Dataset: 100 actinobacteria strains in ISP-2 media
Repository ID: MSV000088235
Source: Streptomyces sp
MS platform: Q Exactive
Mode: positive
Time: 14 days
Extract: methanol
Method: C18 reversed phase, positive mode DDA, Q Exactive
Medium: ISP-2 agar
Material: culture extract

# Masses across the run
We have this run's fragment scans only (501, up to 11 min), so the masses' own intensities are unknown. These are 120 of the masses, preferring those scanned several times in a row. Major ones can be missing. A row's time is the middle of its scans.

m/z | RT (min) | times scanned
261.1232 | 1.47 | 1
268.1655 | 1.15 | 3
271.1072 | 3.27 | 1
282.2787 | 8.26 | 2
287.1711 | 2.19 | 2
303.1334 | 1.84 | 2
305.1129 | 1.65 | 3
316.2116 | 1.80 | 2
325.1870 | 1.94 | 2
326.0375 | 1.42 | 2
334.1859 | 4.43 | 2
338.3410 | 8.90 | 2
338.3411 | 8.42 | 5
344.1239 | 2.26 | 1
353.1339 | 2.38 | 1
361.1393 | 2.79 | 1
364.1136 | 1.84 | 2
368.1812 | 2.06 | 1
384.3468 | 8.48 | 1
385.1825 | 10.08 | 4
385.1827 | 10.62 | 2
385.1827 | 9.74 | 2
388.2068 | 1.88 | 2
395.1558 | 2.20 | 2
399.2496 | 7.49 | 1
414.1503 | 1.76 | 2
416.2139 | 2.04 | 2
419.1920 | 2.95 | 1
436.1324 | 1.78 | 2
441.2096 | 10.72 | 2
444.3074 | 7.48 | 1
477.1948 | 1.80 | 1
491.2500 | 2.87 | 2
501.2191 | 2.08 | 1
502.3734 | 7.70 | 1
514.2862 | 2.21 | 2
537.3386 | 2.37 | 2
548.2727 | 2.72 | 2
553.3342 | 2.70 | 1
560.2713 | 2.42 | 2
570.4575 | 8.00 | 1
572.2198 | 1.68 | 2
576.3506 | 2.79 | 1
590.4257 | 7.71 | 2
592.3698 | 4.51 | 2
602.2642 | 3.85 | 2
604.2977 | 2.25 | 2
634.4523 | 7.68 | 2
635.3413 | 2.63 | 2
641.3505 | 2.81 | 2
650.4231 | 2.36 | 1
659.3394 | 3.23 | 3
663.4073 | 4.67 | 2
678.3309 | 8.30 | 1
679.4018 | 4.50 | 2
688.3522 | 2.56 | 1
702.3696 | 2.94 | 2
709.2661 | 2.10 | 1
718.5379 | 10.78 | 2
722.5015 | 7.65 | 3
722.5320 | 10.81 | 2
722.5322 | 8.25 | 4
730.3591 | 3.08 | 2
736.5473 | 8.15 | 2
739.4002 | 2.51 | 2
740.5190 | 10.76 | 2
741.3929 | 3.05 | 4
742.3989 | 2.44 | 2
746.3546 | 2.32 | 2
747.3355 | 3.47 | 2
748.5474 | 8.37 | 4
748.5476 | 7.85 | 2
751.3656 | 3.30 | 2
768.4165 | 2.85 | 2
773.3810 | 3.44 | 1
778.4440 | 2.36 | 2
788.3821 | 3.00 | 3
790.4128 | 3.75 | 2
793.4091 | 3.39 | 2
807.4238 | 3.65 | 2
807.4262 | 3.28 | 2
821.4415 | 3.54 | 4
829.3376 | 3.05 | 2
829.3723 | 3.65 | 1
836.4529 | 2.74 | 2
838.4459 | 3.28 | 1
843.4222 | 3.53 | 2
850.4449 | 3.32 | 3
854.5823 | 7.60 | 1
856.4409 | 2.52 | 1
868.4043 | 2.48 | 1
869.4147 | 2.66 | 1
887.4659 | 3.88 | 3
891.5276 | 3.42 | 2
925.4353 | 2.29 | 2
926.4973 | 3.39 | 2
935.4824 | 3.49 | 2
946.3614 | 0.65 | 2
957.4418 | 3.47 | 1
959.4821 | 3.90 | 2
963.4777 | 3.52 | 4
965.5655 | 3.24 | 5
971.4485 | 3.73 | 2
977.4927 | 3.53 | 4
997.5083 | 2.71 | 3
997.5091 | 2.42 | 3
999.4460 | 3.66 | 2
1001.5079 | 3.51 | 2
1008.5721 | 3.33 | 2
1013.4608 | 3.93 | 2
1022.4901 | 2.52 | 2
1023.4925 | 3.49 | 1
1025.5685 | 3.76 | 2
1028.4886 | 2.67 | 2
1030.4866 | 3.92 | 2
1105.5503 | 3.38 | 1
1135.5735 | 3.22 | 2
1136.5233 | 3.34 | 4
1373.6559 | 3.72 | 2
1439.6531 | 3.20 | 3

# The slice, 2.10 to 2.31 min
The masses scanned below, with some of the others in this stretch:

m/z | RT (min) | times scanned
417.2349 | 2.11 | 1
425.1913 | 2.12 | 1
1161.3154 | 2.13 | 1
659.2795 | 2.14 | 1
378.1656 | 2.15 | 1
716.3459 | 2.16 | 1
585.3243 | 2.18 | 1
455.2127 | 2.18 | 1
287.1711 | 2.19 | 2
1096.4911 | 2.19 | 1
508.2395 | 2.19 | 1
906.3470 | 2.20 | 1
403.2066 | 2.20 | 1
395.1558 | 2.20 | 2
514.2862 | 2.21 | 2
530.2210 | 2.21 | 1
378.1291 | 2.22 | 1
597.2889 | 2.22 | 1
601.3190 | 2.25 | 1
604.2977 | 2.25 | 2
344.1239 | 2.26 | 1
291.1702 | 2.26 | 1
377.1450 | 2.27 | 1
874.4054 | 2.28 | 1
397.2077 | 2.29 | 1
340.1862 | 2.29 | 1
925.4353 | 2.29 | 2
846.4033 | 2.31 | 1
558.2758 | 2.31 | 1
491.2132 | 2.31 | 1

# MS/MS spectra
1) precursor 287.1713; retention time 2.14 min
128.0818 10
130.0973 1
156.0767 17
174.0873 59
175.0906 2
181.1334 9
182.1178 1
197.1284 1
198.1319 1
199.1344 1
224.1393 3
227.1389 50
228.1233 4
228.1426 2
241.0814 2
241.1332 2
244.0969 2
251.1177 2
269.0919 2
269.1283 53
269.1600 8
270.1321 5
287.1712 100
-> Likely formula C12H22N4O4 ([M+H]+, ion C12H23N4O4+). Estimated probability 0.82.
Assigned peaks: m/z 128.0818 C5H10N3O+; m/z 156.0767 C6H10N3O2+; m/z 174.0873 C6H12N3O3+; m/z 181.1334 C10H17N2O+; m/z 224.1393 C11H18N3O2+ loss of CH5NO2; m/z 227.1389 C11H19N2O3+ loss of CH4N2O; m/z 228.1233 C11H18NO4+ loss of CH5N3; m/z 269.1600 C12H21N4O3+ loss of H2O; m/z 287.1712 precursor

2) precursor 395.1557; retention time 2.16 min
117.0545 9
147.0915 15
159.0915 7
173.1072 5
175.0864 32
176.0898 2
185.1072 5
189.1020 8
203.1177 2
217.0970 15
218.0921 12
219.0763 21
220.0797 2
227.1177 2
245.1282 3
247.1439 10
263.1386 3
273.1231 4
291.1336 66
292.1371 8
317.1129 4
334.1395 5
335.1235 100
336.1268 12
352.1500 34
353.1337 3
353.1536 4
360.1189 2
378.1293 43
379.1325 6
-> Ion formula C17H23N4O7+; adduct and structure open. Estimated probability 0.93.
Assigned peaks: m/z 117.0545 C5H9O3+; m/z 147.0915 C9H11N2+; m/z 159.0915 C10H11N2+; m/z 173.1072 C11H13N2+; m/z 175.0864 C10H11N2O+; m/z 185.1072 C12H13N2+; m/z 189.1020 C11H13N2O+; m/z 217.0970 C12H13N2O2+; m/z 218.0921 C11H12N3O2+; m/z 219.0763 C11H11N2O3+; m/z 247.1439 C14H19N2O2+; m/z 291.1336 C15H19N2O4+; m/z 334.1395 C16H20N3O5+ loss of CH3NO2; m/z 335.1235 C16H19N2O6+ loss of CH4N2O; m/z 352.1500 C16H22N3O6+ loss of HNCO; m/z 378.1293 C17H20N3O7+ loss of NH3

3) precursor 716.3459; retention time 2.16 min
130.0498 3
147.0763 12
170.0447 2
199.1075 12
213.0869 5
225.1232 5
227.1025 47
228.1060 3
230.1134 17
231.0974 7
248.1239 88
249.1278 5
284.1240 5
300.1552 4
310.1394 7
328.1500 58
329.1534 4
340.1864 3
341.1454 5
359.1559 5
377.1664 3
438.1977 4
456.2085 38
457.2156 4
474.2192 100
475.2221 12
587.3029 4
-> Tentative composition C30H50N7O13+. Estimated probability 0.68.
Assigned peaks: m/z 147.0763 C5H11N2O3+; m/z 199.1075 C9H15N2O3+; m/z 213.0869 C9H13N2O4+; m/z 225.1232 C11H17N2O3+; m/z 227.1025 C10H15N2O4+; m/z 230.1134 C9H16N3O4+; m/z 231.0974 C9H15N2O5+; m/z 248.1239 C9H18N3O5+

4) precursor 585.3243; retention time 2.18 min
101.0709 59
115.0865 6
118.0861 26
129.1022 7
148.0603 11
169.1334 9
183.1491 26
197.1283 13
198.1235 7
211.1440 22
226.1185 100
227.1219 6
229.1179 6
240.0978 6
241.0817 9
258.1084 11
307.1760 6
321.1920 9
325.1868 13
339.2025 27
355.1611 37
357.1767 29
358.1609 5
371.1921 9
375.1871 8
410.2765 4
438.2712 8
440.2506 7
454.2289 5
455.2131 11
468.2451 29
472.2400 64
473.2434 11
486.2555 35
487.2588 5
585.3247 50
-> [M+H]+ of C26H44N6O9; a weak lead is CC(C)CC(NC(=O)C(CCC(N)=O)NC(=O)C1CCCN1C(=O)C(N)C(C)C)C(=O)NC(CCC(=O)O)C(=O)O or something close to it. Estimated probability 0.51.
Structure candidates for C26H44N6O9 [M+H]+, most likely first: CC(C)CC(NC(=O)C(CCC(N)=O)NC(=O)C1CCCN1C(=O)C(N)C(C)C)C(=O)NC(CCC(=O)O)C(=O)O: 0.21; CCC(C)C(NC(=O)C(CCC(N)=O)NC(=O)C1CCCN1C(=O)C(N)C(C)C)C(=O)NC(CCC(=O)O)C(=O)O (in silico): 0.04; none of these: 0.75
Assigned peaks: m/z 101.0709 C4H9N2O+; m/z 115.0865 C5H11N2O+; m/z 118.0861 C5H12NO2+; m/z 129.1022 C6H13N2O+; m/z 148.0603 C5H10NO4+; m/z 169.1334 C9H17N2O+; m/z 183.1491 C10H19N2O+; m/z 197.1283 C10H17N2O2+; m/z 198.1235 C9H16N3O2+; m/z 211.1440 C11H19N2O2+; m/z 226.1185 C10H16N3O3+; m/z 229.1179 C10H17N2O4+; m/z 240.0978 C10H14N3O4+; m/z 241.0817 C10H13N2O5+; m/z 258.1084 C10H16N3O5+; m/z 355.1611 C15H23N4O6+; m/z 357.1767 C15H25N4O6+; m/z 358.1609 C15H24N3O7+; m/z 371.1921 C16H27N4O6+; m/z 375.1871 C15H27N4O7+; m/z 440.2506 C20H34N5O6+; m/z 454.2289 C20H32N5O7+; m/z 455.2131 C20H31N4O8+; m/z 468.2451 C21H34N5O7+; m/z 472.2400 C20H34N5O8+; m/z 486.2555 C21H36N5O8+ loss of C5H9NO; m/z 585.3247 precursor

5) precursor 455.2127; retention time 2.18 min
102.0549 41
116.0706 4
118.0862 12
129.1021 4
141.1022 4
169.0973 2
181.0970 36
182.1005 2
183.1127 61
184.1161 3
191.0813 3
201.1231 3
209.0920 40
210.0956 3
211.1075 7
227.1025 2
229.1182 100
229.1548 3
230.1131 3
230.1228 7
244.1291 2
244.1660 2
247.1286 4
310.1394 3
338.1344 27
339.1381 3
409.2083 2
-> Ion formula C20H31N4O8+; adduct and structure open. Estimated probability 0.93.
Assigned peaks: m/z 102.0549 C4H8NO2+; m/z 116.0706 C5H10NO2+; m/z 118.0862 C5H12NO2+; m/z 129.1021 C6H13N2O+; m/z 141.1022 C7H13N2O+; m/z 181.0970 C9H13N2O2+; m/z 183.1127 C9H15N2O2+; m/z 209.0920 C10H13N2O3+; m/z 211.1075 C10H15N2O3+; m/z 229.1182 C10H17N2O4+; m/z 247.1286 C10H19N2O5+; m/z 338.1344 C15H20N3O6+

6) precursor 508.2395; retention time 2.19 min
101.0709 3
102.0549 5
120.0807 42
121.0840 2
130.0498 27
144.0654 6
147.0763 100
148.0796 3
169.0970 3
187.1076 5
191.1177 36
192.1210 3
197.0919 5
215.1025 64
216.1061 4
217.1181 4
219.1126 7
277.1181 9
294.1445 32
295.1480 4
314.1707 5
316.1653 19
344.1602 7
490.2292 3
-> Likely formula C23H33N5O8 ([M+H]+, ion C23H34N5O8+). Estimated probability 1.00. Likely class: Polypeptides.
Assigned peaks: m/z 102.0549 C4H8NO2+; m/z 120.0807 C8H10N+; m/z 130.0498 C5H8NO3+; m/z 144.0654 C6H10NO3+; m/z 147.0763 C5H11N2O3+; m/z 187.1076 C8H15N2O3+; m/z 191.1177 C11H15N2O+; m/z 197.0919 C9H13N2O3+; m/z 215.1025 C9H15N2O4+; m/z 219.1126 C12H15N2O2+; m/z 277.1181 C14H17N2O4+; m/z 294.1445 C14H20N3O4+; m/z 314.1707 C14H24N3O5+; m/z 316.1653 C17H22N3O3+; m/z 344.1602 C18H22N3O4+

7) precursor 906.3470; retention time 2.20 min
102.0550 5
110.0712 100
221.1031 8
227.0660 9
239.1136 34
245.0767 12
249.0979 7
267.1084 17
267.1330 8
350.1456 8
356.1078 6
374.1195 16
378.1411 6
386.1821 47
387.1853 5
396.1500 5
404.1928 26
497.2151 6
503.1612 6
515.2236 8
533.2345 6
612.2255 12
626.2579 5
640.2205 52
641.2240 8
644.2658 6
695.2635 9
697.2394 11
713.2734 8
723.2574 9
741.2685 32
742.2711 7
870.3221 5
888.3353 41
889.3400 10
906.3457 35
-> Likely formula C38H51N9O17 ([M+H]+, ion C38H52N9O17+). Estimated probability 0.82.
Assigned peaks: m/z 102.0550 C4H8NO2+; m/z 110.0712 C5H8N3+; m/z 227.0660 C9H11N2O5+; m/z 245.0767 C9H13N2O6+; m/z 267.1330 C13H19N2O4+; m/z 870.3221 C38H48N9O15+ loss of 2 H2O; m/z 888.3353 C38H50N9O16+ loss of H2O; m/z 906.3457 precursor

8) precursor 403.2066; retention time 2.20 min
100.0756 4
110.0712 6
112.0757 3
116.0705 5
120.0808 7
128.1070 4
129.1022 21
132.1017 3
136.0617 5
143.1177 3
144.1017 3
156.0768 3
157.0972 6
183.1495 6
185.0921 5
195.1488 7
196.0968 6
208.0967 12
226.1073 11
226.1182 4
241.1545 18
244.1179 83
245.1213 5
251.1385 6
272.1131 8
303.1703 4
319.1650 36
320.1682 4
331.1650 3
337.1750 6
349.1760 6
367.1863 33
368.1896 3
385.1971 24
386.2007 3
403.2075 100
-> Likely formula C18H30N2O8 ([M+H]+, ion C18H31N2O8+). Estimated probability 0.91.
Assigned peaks: m/z 100.0756 C5H10NO+; m/z 116.0705 C5H10NO2+; m/z 120.0808 C8H10N+; m/z 128.1070 C7H14NO+; m/z 129.1022 C6H13N2O+; m/z 157.0972 C7H13N2O2+; m/z 183.1495 C10H19N2O+; m/z 185.0921 C8H13N2O3+; m/z 195.1488 C11H19N2O+; m/z 196.0968 C10H14NO3+; m/z 208.0967 C11H14NO3+; m/z 226.1073 C11H16NO4+; m/z 241.1545 C12H21N2O3+; m/z 244.1179 C11H18NO5+; m/z 251.1385 C13H19N2O3+; m/z 272.1131 C12H18NO6+; m/z 303.1703 C17H23N2O3+; m/z 319.1650 C17H23N2O4+; m/z 331.1650 C18H23N2O4+; m/z 337.1750 C17H25N2O5+; m/z 349.1760 C18H25N2O5+ loss of 3 H2O; m/z 367.1863 C18H27N2O6+ loss of 2 H2O; m/z 385.1971 C18H29N2O7+ loss of H2O; m/z 403.2075 precursor

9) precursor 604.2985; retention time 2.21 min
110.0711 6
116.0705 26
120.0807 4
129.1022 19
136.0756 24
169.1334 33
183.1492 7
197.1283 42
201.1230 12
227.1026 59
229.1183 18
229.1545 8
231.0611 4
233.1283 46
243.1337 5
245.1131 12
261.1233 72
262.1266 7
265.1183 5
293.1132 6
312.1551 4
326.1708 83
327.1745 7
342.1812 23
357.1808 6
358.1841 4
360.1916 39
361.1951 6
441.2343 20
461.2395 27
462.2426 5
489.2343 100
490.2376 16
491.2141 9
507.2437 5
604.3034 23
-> Likely beta-casochemotide-1, CC(C)C(NC(=O)C1CCCN1C(=O)C(N)Cc1ccc(O)cc1)C(=O)NC(CCC(=O)O)C(=O)N1CCCC1C(=O)O or a close isomer (C29H41N5O9, [M+H]+). Estimated probability 0.72.
Assigned peaks: m/z 110.0711 C5H8N3+; m/z 116.0705 C5H10NO2+; m/z 129.1022 C6H13N2O+; m/z 136.0756 C8H10NO+; m/z 169.1334 C9H17N2O+; m/z 183.1492 C10H19N2O+; m/z 197.1283 C10H17N2O2+; m/z 201.1230 C9H17N2O3+; m/z 227.1026 C10H15N2O4+; m/z 229.1183 C10H17N2O4+; m/z 229.1545 C11H21N2O3+; m/z 233.1283 C13H17N2O2+; m/z 243.1337 C11H19N2O4+; m/z 245.1131 C10H17N2O5+; m/z 261.1233 C14H17N2O3+; m/z 265.1183 C13H17N2O4+; m/z 293.1132 C14H17N2O5+; m/z 326.1708 C15H24N3O5+; m/z 342.1812 C19H24N3O3+; m/z 357.1808 C20H25N2O4+; m/z 360.1916 C19H26N3O4+; m/z 441.2343 C20H33N4O7+; m/z 461.2395 C23H33N4O6+; m/z 489.2343 C24H33N4O7+; m/z 491.2141 C23H31N4O8+; m/z 507.2437 C24H35N4O8+ loss of C5H7NO; m/z 604.3034 precursor

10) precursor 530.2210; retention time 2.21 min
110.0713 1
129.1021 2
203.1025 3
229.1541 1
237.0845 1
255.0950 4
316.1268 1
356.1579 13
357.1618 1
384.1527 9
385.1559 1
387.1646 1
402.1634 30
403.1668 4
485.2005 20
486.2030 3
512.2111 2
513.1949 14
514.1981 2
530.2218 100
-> Elutes with scan 6, and the two masses fit one molecule, C23H33N5O8, as [M+H]+ there and [M+Na]+ here. The ion is then C23H33N5NaO8+.
Assigned peaks: m/z 129.1021 C6H13N2O+; m/z 203.1025 C8H15N2O4+; m/z 485.2005 C22H30N4NaO7+ loss of CH3NO; m/z 512.2111 C23H31N5NaO7+ loss of H2O; m/z 513.1949 C23H30N4NaO8+ loss of NH3; m/z 530.2218 precursor

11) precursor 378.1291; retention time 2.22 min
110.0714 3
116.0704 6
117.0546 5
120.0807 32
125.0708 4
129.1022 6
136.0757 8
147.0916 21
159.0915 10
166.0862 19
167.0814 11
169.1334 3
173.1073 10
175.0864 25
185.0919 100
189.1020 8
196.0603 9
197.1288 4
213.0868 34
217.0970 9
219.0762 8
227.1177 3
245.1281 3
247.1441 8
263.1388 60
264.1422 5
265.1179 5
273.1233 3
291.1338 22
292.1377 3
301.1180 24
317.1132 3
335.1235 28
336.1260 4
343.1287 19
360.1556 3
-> Tentative composition C17H20N3O7+. Another ion of the same compound would help confirm this. Estimated probability 0.86.
Assigned peaks: m/z 116.0704 C5H10NO2+; m/z 117.0546 C5H9O3+; m/z 120.0807 C8H10N+; m/z 125.0708 C6H9N2O+; m/z 129.1022 C6H13N2O+; m/z 136.0757 C8H10NO+; m/z 147.0916 C9H11N2+; m/z 159.0915 C10H11N2+; m/z 166.0862 C9H12NO2+; m/z 167.0814 C8H11N2O2+; m/z 173.1073 C11H13N2+; m/z 175.0864 C10H11N2O+; m/z 185.0919 C8H13N2O3+; m/z 189.1020 C11H13N2O+; m/z 196.0603 C9H10NO4+; m/z 213.0868 C9H13N2O4+; m/z 217.0970 C12H13N2O2+; m/z 219.0762 C11H11N2O3+; m/z 247.1441 C14H19N2O2+; m/z 263.1388 C14H19N2O3+; m/z 265.1179 C13H17N2O4+; m/z 291.1338 C15H19N2O4+ loss of C2HNO3; m/z 301.1180 C16H17N2O4+ loss of CH3NO3; m/z 335.1235 C16H19N2O6+ loss of HNCO

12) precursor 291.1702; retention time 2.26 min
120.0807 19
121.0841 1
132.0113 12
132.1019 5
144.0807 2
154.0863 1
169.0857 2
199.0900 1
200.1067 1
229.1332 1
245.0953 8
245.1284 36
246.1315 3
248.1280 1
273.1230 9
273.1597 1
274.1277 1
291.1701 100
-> Likely formula C16H22N2O3 ([M+H]+, ion C16H23N2O3+). Estimated probability 0.87.
Assigned peaks: m/z 120.0807 C8H10N+; m/z 132.1019 C6H14NO2+; m/z 144.0807 C10H10N+; m/z 169.0857 C9H13O3+; m/z 245.1284 C14H17N2O2+ loss of C2H6O; m/z 291.1701 precursor

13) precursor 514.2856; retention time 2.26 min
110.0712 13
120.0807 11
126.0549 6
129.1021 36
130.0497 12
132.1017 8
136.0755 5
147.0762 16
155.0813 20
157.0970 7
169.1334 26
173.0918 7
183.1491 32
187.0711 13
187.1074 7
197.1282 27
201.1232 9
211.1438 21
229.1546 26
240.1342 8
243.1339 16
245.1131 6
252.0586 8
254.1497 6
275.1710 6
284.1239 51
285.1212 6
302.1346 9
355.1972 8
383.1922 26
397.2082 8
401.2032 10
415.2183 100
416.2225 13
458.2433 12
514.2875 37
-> Likely formula C23H39N5O8 ([M+H]+, ion C23H40N5O8+). Estimated probability 0.88.
Assigned peaks: m/z 110.0712 C5H8N3+; m/z 120.0807 C8H10N+; m/z 126.0549 C6H8NO2+; m/z 129.1021 C6H13N2O+; m/z 130.0497 C5H8NO3+; m/z 132.1017 C6H14NO2+; m/z 136.0755 C8H10NO+; m/z 147.0762 C5H11N2O3+; m/z 155.0813 C7H11N2O2+; m/z 157.0970 C7H13N2O2+; m/z 169.1334 C9H17N2O+; m/z 173.0918 C7H13N2O3+; m/z 183.1491 C10H19N2O+; m/z 187.0711 C7H11N2O4+; m/z 187.1074 C8H15N2O3+; m/z 197.1282 C10H17N2O2+; m/z 201.1232 C9H17N2O3+; m/z 211.1438 C11H19N2O2+; m/z 229.1546 C11H21N2O3+; m/z 240.1342 C11H18N3O3+; m/z 243.1339 C11H19N2O4+; m/z 245.1131 C10H17N2O5+; m/z 254.1497 C12H20N3O3+; m/z 275.1710 C11H23N4O4+; m/z 284.1239 C12H18N3O5+; m/z 302.1346 C12H20N3O6+; m/z 355.1972 C16H27N4O5+; m/z 383.1922 C17H27N4O6+; m/z 397.2082 C18H29N4O6+; m/z 401.2032 C17H29N4O7+; m/z 415.2183 C18H31N4O7+ loss of C5H9NO; m/z 514.2875 precursor

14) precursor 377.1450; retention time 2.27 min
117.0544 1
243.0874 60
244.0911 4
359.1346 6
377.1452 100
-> Likely Riboflavin, Cc1cc2nc3c(=O)[nH]c(=O)nc-3n(CC(O)C(O)C(O)CO)c2cc1C (C17H20N4O6, [M+H]+). Estimated probability 0.90.
Structure candidates for C17H20N4O6 [M+H]+, most likely first: Riboflavin, Cc1cc2nc3c(=O)[nH]c(=O)nc-3n(CC(O)C(O)C(O)CO)c2cc1C: 0.90; none of these: 0.10
Assigned peaks: m/z 359.1346 C17H19N4O5+ loss of H2O; m/z 377.1452 precursor

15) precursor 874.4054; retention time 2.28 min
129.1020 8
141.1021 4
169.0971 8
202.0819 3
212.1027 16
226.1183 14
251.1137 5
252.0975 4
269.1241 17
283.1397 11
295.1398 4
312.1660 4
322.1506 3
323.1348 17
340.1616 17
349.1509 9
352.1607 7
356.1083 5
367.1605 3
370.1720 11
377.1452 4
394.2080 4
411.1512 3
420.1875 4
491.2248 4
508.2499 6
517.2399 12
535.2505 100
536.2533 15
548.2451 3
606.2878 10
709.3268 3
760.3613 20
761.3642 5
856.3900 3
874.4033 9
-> Tentative composition C38H56N11O13+. Estimated probability 0.61.
Assigned peaks: m/z 129.1020 C6H13N2O+; m/z 141.1021 C7H13N2O+; m/z 169.0971 C8H13N2O2+; m/z 212.1027 C9H14N3O3+; m/z 226.1183 C10H16N3O3+; m/z 252.0975 C11H14N3O4+; m/z 874.4033 precursor

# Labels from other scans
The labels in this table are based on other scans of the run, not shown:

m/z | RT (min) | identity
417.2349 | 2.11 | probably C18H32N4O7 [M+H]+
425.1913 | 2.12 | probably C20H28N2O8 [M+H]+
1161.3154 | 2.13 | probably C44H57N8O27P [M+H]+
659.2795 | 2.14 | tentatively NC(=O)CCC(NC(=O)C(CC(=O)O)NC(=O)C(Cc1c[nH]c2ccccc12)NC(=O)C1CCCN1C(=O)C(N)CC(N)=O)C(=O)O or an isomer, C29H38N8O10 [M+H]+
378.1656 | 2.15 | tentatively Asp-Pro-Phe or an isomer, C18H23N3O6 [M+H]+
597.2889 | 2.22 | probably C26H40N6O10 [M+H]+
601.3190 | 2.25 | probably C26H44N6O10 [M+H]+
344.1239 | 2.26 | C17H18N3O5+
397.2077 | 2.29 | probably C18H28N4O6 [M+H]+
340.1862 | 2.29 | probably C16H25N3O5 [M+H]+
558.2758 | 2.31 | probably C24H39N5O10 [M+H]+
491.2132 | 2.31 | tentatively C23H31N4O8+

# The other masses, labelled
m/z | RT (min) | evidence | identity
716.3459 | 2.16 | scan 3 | tentatively C30H50N7O13+
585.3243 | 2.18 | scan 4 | tentatively CC(C)CC(NC(=O)C(CCC(N)=O)NC(=O)C1CCCN1C(=O)C(N)C(C)C)C(=O)NC(CCC(=O)O)C(=O)O or an isomer, C26H44N6O9 [M+H]+
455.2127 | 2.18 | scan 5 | C20H31N4O8+
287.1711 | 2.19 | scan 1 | probably C12H22N4O4 [M+H]+
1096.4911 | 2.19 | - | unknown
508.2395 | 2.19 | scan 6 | probably C23H33N5O8 [M+H]+
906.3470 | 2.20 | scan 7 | probably C38H51N9O17 [M+H]+
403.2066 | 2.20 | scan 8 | probably C18H30N2O8 [M+H]+
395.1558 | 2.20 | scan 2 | C17H23N4O7+
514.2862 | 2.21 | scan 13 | probably C23H39N5O8 [M+H]+
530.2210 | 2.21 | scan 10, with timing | probably [M+Na]+ of the molecule that gives 508.2395 (C23H33N5O8)
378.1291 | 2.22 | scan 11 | tentatively C17H20N3O7+
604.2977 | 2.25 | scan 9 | likely beta-casochemotide-1 or an isomer, C29H41N5O9 [M+H]+
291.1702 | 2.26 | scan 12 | probably C16H22N2O3 [M+H]+
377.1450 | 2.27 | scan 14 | likely Riboflavin, C17H20N4O6 [M+H]+
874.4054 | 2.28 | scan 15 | tentatively C38H56N11O13+
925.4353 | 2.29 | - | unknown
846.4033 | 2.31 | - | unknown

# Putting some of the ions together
- At 2.19 min, 2 masses probably come from one molecule, C23H33N5O8: 508.2395 [M+H]+ and 530.2210 [M+Na]+.